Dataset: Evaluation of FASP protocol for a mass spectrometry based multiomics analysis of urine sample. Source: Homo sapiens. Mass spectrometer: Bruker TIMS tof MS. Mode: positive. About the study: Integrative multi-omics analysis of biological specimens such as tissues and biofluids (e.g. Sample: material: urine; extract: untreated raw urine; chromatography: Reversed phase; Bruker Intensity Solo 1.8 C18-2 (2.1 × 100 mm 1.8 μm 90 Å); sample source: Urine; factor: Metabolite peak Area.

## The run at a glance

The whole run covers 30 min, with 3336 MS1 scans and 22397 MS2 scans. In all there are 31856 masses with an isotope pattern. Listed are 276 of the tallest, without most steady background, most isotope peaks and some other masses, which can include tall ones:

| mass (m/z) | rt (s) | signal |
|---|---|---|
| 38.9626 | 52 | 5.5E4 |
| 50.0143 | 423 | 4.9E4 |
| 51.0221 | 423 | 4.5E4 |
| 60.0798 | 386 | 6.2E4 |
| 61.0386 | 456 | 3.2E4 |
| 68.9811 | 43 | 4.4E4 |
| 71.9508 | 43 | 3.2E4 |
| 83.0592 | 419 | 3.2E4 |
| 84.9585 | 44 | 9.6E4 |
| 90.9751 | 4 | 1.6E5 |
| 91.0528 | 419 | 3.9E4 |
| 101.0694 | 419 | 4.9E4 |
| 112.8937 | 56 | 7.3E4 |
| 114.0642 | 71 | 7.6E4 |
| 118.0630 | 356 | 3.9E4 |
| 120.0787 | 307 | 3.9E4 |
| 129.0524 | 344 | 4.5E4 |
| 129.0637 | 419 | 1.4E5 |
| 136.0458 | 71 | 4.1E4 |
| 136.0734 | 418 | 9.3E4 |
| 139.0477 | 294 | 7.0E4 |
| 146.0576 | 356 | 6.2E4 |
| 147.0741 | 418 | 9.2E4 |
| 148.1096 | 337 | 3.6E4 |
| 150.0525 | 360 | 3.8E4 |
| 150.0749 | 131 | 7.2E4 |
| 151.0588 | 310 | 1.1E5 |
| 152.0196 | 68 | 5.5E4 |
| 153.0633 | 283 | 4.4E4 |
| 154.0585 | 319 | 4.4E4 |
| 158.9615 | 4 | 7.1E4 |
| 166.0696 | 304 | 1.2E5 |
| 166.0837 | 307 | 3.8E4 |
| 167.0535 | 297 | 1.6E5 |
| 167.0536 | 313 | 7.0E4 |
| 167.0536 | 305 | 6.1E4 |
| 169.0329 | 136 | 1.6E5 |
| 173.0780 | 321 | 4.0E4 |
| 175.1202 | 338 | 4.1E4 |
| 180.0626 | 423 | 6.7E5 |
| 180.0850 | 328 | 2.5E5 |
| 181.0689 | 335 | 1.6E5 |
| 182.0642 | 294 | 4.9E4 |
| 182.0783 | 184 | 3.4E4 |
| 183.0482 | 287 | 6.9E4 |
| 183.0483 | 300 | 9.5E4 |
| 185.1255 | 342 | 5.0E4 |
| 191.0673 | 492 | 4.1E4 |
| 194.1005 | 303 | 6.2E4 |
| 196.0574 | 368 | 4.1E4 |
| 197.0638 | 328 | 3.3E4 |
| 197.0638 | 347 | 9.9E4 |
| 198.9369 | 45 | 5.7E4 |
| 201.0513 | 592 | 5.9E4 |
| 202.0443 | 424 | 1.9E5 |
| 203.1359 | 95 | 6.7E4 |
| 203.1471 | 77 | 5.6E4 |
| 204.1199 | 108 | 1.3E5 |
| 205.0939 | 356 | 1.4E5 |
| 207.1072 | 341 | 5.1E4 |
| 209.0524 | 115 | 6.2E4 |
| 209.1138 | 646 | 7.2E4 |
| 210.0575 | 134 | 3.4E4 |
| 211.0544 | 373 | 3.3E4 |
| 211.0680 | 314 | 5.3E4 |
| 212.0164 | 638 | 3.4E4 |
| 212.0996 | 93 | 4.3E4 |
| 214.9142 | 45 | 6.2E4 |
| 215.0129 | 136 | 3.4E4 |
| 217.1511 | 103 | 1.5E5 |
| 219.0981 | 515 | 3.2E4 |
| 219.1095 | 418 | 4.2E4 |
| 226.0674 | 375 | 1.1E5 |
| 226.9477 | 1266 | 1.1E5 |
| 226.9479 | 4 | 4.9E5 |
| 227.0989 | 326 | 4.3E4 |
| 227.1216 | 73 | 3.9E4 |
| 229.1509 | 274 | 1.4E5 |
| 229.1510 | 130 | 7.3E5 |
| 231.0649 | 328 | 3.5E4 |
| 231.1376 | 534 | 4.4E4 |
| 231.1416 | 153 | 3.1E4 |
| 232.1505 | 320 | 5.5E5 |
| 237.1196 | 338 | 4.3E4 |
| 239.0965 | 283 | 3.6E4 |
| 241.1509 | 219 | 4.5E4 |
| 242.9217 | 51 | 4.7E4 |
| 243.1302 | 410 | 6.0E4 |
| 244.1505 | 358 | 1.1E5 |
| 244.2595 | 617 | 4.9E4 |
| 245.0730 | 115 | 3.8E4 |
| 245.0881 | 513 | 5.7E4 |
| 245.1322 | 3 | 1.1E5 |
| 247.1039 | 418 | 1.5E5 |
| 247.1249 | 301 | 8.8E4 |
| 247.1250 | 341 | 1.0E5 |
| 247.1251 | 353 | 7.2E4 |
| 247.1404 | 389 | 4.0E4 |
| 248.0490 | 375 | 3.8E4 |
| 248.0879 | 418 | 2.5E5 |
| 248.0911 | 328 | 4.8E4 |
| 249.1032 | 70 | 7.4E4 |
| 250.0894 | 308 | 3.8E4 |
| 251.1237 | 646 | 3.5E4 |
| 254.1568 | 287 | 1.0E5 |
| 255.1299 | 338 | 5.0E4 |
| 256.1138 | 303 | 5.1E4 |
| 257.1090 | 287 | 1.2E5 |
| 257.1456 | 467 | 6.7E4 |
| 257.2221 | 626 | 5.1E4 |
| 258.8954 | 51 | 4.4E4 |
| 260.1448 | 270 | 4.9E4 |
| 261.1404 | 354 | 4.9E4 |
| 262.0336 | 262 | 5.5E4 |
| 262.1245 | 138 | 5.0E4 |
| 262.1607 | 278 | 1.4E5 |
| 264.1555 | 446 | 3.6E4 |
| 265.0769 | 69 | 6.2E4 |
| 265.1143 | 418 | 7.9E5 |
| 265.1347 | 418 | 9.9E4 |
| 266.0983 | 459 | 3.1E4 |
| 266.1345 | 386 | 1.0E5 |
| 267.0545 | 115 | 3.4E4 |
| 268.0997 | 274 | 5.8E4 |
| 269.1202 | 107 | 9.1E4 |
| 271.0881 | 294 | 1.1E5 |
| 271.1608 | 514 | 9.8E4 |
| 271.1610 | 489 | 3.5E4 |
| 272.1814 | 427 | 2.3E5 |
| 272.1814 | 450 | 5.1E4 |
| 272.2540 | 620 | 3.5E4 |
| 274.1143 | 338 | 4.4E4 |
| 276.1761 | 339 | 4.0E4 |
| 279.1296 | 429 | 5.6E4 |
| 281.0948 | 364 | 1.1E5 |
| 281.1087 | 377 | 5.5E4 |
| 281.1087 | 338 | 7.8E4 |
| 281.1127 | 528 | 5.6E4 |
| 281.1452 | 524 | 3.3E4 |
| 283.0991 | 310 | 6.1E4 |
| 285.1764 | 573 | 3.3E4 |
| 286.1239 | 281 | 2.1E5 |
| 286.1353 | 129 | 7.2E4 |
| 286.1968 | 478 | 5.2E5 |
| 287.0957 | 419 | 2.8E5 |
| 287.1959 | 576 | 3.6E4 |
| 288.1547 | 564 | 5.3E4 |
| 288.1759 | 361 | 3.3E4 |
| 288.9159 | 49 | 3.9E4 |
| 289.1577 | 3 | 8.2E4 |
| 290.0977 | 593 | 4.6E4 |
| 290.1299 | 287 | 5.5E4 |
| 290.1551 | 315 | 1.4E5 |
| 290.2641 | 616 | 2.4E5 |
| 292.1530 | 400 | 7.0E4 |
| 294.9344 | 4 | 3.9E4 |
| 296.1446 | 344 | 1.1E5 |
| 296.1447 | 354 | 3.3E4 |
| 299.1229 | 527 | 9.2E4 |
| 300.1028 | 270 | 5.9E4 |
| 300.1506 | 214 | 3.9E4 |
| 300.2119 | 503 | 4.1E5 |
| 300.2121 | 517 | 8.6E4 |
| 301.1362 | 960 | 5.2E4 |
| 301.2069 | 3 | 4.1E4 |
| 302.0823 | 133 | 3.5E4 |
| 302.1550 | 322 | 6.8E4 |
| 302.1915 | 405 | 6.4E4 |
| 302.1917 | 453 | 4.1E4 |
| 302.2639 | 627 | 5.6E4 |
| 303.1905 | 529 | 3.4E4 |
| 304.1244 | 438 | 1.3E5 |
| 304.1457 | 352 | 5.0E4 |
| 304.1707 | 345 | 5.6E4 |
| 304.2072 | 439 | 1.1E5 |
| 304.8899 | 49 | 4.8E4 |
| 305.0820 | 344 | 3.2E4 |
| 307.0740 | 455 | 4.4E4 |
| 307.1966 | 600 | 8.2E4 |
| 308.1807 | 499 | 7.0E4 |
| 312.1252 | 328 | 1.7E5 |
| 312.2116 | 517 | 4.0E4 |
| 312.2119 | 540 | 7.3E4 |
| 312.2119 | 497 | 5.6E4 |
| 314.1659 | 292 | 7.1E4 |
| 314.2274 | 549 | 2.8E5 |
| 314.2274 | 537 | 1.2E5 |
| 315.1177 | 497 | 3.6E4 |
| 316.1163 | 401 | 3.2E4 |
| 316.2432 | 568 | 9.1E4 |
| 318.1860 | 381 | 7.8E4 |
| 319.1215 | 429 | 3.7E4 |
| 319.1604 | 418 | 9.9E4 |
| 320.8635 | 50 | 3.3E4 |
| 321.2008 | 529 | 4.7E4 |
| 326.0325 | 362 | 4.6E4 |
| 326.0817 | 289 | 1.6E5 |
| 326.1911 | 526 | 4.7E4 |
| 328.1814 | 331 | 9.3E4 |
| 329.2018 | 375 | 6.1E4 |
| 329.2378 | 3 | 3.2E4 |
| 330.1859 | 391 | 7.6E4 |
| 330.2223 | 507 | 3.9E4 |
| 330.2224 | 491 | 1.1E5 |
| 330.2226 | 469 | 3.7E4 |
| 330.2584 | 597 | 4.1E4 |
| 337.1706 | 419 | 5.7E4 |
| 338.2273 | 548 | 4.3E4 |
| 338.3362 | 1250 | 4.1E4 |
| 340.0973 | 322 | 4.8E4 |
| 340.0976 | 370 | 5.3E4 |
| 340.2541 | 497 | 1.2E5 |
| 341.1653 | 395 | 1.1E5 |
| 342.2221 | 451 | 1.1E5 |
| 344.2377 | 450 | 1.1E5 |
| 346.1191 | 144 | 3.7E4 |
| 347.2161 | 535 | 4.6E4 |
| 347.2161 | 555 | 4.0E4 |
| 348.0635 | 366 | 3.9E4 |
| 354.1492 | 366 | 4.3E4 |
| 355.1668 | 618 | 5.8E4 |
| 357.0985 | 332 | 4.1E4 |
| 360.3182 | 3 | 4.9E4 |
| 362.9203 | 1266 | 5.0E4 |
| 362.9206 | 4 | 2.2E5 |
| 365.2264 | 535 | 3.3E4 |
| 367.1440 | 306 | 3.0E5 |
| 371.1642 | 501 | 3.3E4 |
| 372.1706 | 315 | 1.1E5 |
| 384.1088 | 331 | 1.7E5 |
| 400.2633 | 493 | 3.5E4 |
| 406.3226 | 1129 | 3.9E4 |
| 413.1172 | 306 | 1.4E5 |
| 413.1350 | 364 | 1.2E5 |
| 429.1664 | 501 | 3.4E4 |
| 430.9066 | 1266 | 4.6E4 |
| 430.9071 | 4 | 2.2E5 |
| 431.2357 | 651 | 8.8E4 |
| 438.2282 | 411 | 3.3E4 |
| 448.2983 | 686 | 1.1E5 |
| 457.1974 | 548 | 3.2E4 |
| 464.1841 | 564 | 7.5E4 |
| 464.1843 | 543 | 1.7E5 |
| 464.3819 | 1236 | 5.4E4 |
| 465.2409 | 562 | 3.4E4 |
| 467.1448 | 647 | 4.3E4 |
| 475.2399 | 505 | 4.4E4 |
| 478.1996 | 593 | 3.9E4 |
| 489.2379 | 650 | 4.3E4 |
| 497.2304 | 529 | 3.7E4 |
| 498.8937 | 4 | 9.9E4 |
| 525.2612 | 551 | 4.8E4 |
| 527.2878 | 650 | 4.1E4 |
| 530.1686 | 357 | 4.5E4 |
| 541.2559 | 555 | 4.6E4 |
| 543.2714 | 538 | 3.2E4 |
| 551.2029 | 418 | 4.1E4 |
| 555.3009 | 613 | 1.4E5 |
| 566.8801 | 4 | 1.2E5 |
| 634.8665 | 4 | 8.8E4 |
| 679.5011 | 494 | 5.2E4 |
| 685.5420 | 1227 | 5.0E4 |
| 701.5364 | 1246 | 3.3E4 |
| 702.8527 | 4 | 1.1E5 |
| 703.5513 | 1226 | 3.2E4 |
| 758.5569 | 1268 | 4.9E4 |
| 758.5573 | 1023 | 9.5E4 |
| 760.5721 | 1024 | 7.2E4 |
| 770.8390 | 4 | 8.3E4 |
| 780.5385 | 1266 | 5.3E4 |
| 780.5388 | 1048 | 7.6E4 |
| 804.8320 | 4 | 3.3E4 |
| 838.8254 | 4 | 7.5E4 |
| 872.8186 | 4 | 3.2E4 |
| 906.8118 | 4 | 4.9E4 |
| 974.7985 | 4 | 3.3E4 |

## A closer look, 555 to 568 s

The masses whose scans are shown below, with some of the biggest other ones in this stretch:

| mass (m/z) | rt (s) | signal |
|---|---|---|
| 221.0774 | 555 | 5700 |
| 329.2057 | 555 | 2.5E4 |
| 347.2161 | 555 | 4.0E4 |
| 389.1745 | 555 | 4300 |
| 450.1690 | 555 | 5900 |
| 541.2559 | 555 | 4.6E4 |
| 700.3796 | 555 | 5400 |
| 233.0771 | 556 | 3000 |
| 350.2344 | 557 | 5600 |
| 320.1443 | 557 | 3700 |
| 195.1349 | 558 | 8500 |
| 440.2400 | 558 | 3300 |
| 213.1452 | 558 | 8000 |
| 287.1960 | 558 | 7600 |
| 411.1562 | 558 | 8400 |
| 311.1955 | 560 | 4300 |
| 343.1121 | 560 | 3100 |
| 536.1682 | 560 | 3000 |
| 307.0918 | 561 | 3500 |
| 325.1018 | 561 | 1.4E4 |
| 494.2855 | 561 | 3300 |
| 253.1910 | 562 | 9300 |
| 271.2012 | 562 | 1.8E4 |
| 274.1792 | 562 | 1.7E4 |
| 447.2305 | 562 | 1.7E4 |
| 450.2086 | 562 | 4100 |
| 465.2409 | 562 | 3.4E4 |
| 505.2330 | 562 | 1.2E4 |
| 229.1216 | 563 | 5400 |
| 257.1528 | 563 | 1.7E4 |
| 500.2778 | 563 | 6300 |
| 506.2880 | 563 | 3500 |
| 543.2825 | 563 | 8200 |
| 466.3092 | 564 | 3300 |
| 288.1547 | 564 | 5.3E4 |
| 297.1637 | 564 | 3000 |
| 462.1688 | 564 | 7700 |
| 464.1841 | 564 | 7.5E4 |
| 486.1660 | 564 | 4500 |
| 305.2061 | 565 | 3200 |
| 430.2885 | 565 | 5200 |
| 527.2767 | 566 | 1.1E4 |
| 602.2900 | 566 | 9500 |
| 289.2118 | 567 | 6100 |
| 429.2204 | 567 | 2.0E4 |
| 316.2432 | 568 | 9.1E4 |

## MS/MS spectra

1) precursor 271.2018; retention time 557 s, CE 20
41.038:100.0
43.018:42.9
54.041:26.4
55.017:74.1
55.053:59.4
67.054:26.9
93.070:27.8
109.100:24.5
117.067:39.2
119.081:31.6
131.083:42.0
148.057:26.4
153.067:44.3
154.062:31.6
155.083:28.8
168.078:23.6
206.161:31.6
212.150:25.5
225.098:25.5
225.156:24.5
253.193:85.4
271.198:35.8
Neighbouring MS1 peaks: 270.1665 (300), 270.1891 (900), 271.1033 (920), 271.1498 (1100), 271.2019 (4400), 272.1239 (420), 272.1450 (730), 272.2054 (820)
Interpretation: Ion formula C19H27O+; adduct and structure open. This scan alone may not settle the call.

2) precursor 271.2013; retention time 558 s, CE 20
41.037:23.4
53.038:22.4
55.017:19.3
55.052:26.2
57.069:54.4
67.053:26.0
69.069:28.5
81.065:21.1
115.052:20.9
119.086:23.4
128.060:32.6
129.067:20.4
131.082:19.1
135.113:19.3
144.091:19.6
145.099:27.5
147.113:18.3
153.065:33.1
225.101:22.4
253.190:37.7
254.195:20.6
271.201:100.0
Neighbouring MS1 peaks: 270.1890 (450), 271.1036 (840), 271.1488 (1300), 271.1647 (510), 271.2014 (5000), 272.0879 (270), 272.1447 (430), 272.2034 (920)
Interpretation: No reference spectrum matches. Formula candidates: C14H27N2O3+, score 0.36. Precursor loses H2O to 253.190. By mass alone: 69.069 C5H9+, 57.069 C4H9+, 55.052 C4H7+, 55.017 C3H3O+, 41.037 C3H5+.

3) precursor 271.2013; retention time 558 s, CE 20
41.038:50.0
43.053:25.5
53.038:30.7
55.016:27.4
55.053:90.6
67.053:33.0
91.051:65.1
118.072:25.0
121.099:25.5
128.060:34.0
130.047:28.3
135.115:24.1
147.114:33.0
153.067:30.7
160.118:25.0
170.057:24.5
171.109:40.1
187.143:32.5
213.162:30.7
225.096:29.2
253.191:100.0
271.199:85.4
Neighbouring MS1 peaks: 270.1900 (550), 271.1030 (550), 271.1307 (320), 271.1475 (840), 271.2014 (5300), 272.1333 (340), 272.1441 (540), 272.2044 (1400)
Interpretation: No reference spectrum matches. Formula candidates: C14H27N2O3+, score 0.32. Precursor loses H2O to 253.191. By mass alone: 55.053 C4H7+, 55.016 C3H3O+, 43.053 C3H7+, 41.038 C3H5+.

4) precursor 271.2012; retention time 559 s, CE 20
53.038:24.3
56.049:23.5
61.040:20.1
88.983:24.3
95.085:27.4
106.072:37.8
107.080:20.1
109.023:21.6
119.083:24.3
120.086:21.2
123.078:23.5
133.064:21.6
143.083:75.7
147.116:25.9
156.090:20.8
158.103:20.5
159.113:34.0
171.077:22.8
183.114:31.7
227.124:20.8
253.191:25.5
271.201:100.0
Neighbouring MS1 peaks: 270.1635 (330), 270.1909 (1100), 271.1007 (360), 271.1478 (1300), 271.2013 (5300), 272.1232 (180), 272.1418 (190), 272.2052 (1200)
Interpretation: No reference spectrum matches. Formula: undetermined. Precursor loses H2O to 253.191. By mass alone: 56.049 C3H6N+.

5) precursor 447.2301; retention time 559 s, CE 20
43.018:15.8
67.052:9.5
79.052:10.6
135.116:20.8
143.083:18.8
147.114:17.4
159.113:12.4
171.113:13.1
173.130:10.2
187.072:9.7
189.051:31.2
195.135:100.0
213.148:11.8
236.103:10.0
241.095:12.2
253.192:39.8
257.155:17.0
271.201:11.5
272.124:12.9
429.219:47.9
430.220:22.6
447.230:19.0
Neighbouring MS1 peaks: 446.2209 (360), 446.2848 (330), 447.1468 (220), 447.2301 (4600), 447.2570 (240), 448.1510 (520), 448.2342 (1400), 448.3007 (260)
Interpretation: Tentative composition C25H35O7+. This scan alone may not settle the call. Some main peaks are unassigned, so the spectrum may be mixed.

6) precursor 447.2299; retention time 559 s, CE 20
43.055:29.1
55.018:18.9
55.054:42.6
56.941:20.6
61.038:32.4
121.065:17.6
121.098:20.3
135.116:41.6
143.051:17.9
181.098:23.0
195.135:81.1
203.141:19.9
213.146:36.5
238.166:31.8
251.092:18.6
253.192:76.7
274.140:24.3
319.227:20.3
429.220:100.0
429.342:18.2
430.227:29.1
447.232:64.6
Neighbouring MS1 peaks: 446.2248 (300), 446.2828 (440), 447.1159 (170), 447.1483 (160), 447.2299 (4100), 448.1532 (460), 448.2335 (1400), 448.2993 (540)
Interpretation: Tentative composition C25H35O7+. This scan alone may not settle the call.
Peak formulas, by exact mass: 447.232 = precursor | 429.220 = C25H33O6+ (loss of H2O) | 319.227 = C20H31O3+ | 253.192 = C19H25+ | 251.092 = C13H15O5+ | 213.146 = C12H21O3+ | 203.141 = C14H19O+ | 195.135 = C12H19O2+ | 135.116 = C10H15+ | 121.065 = C8H9O+ | 55.054 = C4H7+ | 55.018 = C3H3O+ | 43.055 = C3H7+

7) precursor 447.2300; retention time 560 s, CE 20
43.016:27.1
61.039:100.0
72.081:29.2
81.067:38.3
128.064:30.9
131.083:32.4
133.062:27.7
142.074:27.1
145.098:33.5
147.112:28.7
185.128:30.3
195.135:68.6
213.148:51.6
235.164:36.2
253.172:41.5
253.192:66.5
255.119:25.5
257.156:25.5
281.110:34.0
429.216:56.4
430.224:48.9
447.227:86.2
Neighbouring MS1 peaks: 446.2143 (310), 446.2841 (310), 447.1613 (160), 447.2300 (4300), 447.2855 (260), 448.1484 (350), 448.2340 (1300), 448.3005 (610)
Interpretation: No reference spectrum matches. Formula: undetermined. Precursor loses H2O to 429.216. By mass alone: 72.081 C4H10N+, 43.016 C2H3O+.

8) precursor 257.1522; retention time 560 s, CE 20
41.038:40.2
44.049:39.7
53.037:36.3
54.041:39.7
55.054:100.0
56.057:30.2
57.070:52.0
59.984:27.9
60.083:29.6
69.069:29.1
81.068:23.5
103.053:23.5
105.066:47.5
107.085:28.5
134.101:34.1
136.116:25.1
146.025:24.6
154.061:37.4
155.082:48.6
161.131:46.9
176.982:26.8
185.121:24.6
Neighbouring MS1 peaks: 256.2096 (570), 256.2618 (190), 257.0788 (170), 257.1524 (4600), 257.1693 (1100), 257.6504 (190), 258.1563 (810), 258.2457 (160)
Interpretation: Comes out with scan 5, which has this ion among its fragments, so it may be a piece broken off in the ion source. Going by this scan only: Tentative composition C17H21O2+. Some main peaks are unassigned, so the spectrum may be mixed.

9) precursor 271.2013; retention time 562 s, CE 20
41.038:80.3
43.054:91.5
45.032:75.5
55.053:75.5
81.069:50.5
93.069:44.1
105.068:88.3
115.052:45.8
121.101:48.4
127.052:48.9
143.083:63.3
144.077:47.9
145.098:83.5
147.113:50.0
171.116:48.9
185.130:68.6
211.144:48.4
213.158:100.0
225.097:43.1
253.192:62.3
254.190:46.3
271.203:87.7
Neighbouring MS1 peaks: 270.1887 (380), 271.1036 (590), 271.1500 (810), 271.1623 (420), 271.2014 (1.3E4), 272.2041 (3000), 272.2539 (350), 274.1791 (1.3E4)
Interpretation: Ion formula C19H27O+; adduct and structure open. This scan alone may not settle the call.

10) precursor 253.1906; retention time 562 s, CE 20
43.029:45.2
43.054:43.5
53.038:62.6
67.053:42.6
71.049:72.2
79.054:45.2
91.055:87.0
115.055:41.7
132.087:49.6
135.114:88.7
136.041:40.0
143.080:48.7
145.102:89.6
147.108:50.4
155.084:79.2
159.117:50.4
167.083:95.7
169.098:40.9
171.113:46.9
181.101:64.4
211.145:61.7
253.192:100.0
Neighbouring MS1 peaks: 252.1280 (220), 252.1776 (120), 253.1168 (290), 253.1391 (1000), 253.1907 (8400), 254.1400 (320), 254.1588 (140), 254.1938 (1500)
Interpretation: Comes out with scan 5, which has this ion among its fragments, so it may be a piece formed before the scan. Without that clue: Tentative composition C19H25+. This ion alone may not settle the call.
Peak formulas, by exact mass: 253.192 = precursor | 211.145 = C16H19+ (loss of C3H6) | 181.101 = C14H13+ (loss of C5H12) | 167.083 = C13H11+ (loss of C6H14) | 159.117 = C12H15+ (loss of C7H10) | 155.084 = C12H11+ (loss of C7H14) | 145.102 = C11H13+ | 135.114 = C10H15+ | 115.055 = C9H7+ | 91.055 = C7H7+ | 79.054 = C6H7+ | 67.053 = C5H7+ | 53.038 = C4H5+ | 43.054 = C3H7+

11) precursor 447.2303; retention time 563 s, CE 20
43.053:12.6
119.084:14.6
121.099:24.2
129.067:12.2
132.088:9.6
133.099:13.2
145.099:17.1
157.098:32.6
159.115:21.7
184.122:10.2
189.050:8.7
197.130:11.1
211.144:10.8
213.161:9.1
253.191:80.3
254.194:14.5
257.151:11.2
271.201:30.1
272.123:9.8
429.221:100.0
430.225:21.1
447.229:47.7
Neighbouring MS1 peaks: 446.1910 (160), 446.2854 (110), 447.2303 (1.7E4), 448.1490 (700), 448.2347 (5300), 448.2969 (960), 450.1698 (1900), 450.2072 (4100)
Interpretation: Ion formula C25H35O7+; adduct and structure open. This scan alone may not settle the call.
Peak formulas, by exact mass: 429.221 = C25H33O6+ (loss of H2O) | 257.151 = C17H21O2+ | 253.191 = C19H25+ | 213.161 = C16H21+ | 197.130 = C15H17+ | 159.115 = C12H15+ | 145.099 = C11H13+ | 133.099 = C10H13+ | 121.099 = C9H13+ | 119.084 = C9H11+ | 43.053 = C3H7+

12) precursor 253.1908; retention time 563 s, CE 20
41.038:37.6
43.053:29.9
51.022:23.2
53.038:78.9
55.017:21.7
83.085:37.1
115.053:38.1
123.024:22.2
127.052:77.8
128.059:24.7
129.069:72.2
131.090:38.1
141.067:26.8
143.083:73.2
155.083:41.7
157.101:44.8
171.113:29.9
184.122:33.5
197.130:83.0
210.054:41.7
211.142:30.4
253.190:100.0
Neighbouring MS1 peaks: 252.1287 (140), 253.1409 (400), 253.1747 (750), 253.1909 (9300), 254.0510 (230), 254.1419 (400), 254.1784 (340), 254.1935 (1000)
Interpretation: Comes out with scan 5, whose fragments include this mass, so it may be a piece formed before the scan. Going by this scan only: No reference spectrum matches. Formula candidates: C19H25+, score 0.20; C14H25N2O2+, score 0.08. Precursor loses C4H8 to 197.130. By mass alone: 83.085 C6H11+, 55.017 C3H3O+, 43.053 C3H7+, 41.038 C3H5+.

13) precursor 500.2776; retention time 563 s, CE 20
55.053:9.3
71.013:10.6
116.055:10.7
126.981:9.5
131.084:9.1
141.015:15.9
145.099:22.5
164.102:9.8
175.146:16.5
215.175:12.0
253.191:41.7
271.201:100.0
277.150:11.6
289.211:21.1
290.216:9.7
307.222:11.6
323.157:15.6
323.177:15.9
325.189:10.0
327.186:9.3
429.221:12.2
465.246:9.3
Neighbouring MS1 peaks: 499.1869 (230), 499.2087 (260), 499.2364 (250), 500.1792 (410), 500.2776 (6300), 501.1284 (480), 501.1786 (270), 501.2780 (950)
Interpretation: Tentative composition C25H42NO9+. This ion alone may not settle the call.
Peak formulas, by exact mass: 465.246 = C25H37O8+ (loss of H2O + NH3) | 429.221 = C25H33O6+ | 307.222 = C19H31O3+ | 289.211 = C19H29O2+ | 253.191 = C19H25+ | 175.146 = C13H19+ | 145.099 = C11H13+ | 131.084 = C10H11+ | 71.013 = C3H3O2+ | 55.053 = C4H7+

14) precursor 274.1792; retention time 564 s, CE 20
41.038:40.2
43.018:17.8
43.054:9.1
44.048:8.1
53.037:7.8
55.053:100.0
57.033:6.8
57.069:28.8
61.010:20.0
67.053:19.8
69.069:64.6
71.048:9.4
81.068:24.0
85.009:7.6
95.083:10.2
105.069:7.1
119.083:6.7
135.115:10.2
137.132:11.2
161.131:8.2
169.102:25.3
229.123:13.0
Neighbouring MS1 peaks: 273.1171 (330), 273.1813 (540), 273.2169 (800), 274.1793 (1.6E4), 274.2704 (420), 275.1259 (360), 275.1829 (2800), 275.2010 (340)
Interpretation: Ion formula C14H28NO2S+; adduct and structure open.
Peak formulas, by exact mass: 229.123 = C12H21O2S+ (loss of C2H7N) | 169.102 = C10H17S+ | 161.131 = C12H17+ | 137.132 = C10H17+ | 135.115 = C10H15+ | 119.083 = C9H11+ | 105.069 = C8H9+ | 95.083 = C7H11+ | 85.009 = C4H5S+ | 81.068 = C6H9+ | 71.048 = C4H7O+ | 69.069 = C5H9+ | 67.053 = C5H7+ | 61.010 = C2H5S+ | 57.069 = C4H9+ | 57.033 = C3H5O+ | 55.053 = C4H7+ | 53.037 = C4H5+ | 44.048 = C2H6N+ | 43.054 = C3H7+ | 43.018 = C2H3O+ | 41.038 = C3H5+

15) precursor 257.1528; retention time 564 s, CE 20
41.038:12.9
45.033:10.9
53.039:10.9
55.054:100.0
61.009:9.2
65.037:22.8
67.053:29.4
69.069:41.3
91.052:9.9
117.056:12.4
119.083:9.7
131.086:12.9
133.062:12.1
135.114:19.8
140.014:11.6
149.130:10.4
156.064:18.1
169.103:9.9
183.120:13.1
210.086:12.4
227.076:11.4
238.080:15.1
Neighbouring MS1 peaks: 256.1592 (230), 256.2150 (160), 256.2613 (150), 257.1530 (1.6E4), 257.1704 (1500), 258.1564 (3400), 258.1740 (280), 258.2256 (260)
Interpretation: Comes out with scan 5, which has this ion among its fragments, so it may be a piece formed before the scan. Without that clue: Tentative composition C14H25O2S+. This ion alone may not settle the call.
Peak formulas, by exact mass: 183.120 = C11H19S+ (loss of C3H6O2) | 169.103 = C10H17S+ (loss of C4H8O2) | 149.130 = C11H17+ | 133.062 = C9H9O+ | 131.086 = C10H11+ | 119.083 = C9H11+ | 91.052 = C7H7+ | 69.069 = C5H9+ | 67.053 = C5H7+ | 65.037 = C5H5+ | 55.054 = C4H7+ | 53.039 = C4H5+ | 45.033 = C2H5O+ | 41.038 = C3H5+

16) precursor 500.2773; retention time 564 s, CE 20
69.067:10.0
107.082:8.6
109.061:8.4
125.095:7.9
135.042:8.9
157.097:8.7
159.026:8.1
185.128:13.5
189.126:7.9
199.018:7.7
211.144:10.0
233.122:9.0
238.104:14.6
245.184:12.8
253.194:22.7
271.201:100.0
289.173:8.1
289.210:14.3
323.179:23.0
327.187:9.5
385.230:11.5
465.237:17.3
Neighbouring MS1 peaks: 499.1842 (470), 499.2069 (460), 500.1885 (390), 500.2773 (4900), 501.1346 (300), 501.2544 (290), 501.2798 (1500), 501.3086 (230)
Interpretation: Tentative composition C25H42NO9+. This ion alone may not settle the call.
Peak formulas, by exact mass: 271.201 = C19H27O+ | 253.194 = C19H25+ | 189.126 = C13H17O+ | 135.042 = C8H7O2+ | 125.095 = C8H13O+

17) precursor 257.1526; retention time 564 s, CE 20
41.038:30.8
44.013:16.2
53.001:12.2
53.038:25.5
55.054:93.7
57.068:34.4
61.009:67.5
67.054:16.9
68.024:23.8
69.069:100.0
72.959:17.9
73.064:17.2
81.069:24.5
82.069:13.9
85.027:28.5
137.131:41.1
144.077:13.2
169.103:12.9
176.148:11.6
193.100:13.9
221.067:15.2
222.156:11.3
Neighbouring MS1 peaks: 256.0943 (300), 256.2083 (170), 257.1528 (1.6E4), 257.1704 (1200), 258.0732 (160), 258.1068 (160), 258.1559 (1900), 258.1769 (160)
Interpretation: Elutes with scan 5, which has this ion among its fragments, so it may be a piece formed before the scan. Going by this scan only: Tentative composition C14H25O2S+. This ion alone may not settle the call.
Peak formulas, by exact mass: 169.103 = C10H17S+ (loss of C4H8O2) | 137.131 = C10H17+ | 85.027 = C4H5O2+ | 81.069 = C6H9+ | 73.064 = C4H9O+ | 69.069 = C5H9+ | 67.054 = C5H7+ | 61.009 = C2H5S+ | 57.068 = C4H9+ | 55.054 = C4H7+ | 53.038 = C4H5+ | 53.001 = C3HO+ | 41.038 = C3H5+

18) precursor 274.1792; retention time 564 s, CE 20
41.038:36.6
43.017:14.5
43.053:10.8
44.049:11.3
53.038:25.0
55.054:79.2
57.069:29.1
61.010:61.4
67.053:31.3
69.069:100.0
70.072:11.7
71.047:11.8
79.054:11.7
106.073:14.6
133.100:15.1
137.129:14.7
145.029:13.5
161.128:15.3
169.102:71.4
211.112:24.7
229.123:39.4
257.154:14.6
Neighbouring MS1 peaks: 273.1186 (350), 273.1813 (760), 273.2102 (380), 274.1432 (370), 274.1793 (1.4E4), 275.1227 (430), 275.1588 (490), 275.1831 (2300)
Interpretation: Likely formula C14H27NO2S ([M+H]+, ion C14H28NO2S+).
Peak formulas, by exact mass: 257.154 = C14H25O2S+ (loss of NH3) | 229.123 = C12H21O2S+ (loss of C2H7N) | 211.112 = C12H19OS+ | 169.102 = C10H17S+ | 133.100 = C10H13+ | 79.054 = C6H7+ | 71.047 = C4H7O+ | 69.069 = C5H9+ | 67.053 = C5H7+ | 61.010 = C2H5S+ | 57.069 = C4H9+ | 55.054 = C4H7+ | 53.038 = C4H5+ | 44.049 = C2H6N+ | 43.053 = C3H7+ | 43.017 = C2H3O+ | 41.038 = C3H5+

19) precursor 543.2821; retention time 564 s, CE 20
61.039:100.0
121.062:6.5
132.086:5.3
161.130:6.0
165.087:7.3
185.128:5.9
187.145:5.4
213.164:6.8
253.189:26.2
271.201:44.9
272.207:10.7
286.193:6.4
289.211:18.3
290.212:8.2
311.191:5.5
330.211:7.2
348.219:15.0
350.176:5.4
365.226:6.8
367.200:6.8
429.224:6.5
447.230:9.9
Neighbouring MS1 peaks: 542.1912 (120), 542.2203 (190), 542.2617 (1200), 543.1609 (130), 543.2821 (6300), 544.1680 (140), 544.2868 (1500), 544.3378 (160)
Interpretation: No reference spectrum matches. Formula: undetermined.

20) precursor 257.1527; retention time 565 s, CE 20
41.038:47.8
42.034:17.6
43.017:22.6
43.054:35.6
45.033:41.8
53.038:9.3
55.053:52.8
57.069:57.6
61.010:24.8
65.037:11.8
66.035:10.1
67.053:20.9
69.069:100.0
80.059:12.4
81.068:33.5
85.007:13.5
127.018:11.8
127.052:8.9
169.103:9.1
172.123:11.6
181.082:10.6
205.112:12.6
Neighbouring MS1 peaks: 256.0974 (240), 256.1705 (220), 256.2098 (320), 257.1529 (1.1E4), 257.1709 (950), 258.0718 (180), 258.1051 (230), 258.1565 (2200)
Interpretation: Appears at about the same time as scan 18, and together they fit one molecule, C14H27NO2S, as [M+H]+ there and [M+H-NH3]+ here. Going by this scan only: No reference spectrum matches. Formula: undetermined. By mass alone: 69.069 C5H9+, 66.035 C4H4N+, 57.069 C4H9+, 55.053 C4H7+, 45.033 C2H5O+, 43.054 C3H7+, 43.017 C2H3O+, 42.034 C2H4N+, 41.038 C3H5+.

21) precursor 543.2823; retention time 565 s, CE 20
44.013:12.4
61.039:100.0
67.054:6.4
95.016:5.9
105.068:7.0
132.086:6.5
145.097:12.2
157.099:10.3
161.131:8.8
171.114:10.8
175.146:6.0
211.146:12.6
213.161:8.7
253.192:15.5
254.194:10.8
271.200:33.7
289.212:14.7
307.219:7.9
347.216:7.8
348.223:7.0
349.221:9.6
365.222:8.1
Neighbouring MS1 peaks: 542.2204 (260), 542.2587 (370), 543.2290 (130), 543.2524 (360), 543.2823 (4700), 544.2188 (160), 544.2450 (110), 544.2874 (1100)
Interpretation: Tentative composition C27H43O11+. This ion alone may not settle the call. Some main peaks are unassigned, so the spectrum may be mixed.

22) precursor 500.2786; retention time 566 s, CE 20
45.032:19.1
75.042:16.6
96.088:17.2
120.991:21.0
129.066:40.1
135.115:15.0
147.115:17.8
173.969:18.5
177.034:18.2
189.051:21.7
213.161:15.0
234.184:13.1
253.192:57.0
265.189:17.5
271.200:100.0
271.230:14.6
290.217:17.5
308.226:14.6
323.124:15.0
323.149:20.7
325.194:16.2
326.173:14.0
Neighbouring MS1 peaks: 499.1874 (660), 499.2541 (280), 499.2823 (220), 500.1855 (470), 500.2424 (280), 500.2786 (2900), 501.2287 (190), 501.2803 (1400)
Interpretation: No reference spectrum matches. Formula: undetermined. By mass alone: 75.042 C3H7O2+, 45.032 C2H5O+.

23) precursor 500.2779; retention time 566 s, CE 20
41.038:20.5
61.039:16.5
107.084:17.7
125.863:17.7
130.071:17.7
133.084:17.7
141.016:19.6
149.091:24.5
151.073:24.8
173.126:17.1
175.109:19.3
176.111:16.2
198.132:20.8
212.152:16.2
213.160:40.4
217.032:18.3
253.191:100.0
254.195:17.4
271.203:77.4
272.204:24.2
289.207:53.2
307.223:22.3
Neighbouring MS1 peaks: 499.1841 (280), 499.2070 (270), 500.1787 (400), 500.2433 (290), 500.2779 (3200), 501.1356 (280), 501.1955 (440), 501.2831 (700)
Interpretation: Tentative composition C25H42NO9+. This ion alone may not settle the call.
Peak formulas, by exact mass: 307.223 = C19H31O3+ | 271.203 = C19H27O+ | 253.191 = C19H25+ | 217.032 = C8H9O7+ | 151.073 = C9H11O2+ | 141.016 = C6H5O4+ | 133.084 = C6H13O3+ | 107.084 = C8H11+ | 41.038 = C3H5+

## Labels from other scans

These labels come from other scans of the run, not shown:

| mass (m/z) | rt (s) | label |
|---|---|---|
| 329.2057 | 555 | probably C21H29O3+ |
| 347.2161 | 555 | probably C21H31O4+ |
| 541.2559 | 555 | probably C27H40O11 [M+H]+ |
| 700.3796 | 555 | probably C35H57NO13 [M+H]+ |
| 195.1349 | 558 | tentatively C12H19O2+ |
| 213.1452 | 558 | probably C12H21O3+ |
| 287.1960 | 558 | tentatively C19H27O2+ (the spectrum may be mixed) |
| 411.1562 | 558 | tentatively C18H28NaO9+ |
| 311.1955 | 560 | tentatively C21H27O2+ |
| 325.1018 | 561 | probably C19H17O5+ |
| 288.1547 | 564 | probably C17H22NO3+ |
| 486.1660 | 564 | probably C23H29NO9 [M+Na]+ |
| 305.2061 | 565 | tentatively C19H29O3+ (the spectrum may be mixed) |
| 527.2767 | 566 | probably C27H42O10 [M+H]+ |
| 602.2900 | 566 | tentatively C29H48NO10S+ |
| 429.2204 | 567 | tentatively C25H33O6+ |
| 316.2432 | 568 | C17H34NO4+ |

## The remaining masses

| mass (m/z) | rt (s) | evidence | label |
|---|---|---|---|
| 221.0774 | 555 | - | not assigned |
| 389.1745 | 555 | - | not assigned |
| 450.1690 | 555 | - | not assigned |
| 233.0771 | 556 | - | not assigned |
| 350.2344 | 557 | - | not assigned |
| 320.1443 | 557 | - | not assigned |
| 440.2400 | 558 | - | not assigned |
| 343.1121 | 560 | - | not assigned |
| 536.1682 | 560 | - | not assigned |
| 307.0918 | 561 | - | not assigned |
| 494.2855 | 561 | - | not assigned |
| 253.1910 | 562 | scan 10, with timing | C19H25+, probably an in-source fragment of the molecule that gives 500.2778 (tentatively C25H38O9) |
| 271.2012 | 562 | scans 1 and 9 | probably C19H27O+ |
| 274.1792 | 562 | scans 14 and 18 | probably C14H27NO2S [M+H]+ |
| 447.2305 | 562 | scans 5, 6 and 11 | tentatively C25H35O7+ (the spectrum may be mixed) |
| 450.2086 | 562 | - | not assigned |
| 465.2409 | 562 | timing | probably [M+H-H2O]+ of the molecule that gives 500.2778 (tentatively C25H38O9) |
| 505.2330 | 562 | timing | probably [M+Na]+ of the molecule that gives 500.2778 (tentatively C25H38O9) |
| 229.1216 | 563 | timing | probably an in-source fragment of the molecule that gives 274.1792 (C14H27NO2S) |
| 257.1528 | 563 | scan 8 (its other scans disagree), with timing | tentatively C17H21O2+ (the spectrum may be mixed), though it may just be [M+H-NH3]+ of the molecule that gives 274.1792 (C14H27NO2S) |
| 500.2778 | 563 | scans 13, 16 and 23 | tentatively C25H42NO9+, which with 505.2330, 465.2409 and 253.1910 fits [M+NH4]+ of C25H38O9 |
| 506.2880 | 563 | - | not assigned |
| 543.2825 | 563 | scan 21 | tentatively C27H43O11+ (the spectrum may be mixed) |
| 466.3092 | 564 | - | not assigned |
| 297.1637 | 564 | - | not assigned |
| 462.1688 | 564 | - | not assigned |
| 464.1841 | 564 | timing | probably [M+H]+ of the molecule that gives 486.1660 (C23H29NO9) |
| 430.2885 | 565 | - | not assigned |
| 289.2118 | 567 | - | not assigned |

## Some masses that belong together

- At 562 s, 2 masses probably come from one molecule, C14H27NO2S: 274.1792 [M+H]+ and 229.1216 fragment.
- At 563 s, 4 masses probably come from one molecule, C25H38O9: 500.2778 [M+NH4]+, 505.2330 [M+Na]+, 465.2409 [M+H-H2O]+ and 253.1910 fragment.
- At 564 s, 2 masses probably come from one molecule, C23H29NO9: 486.1660 [M+Na]+ and 464.1841 [M+H]+.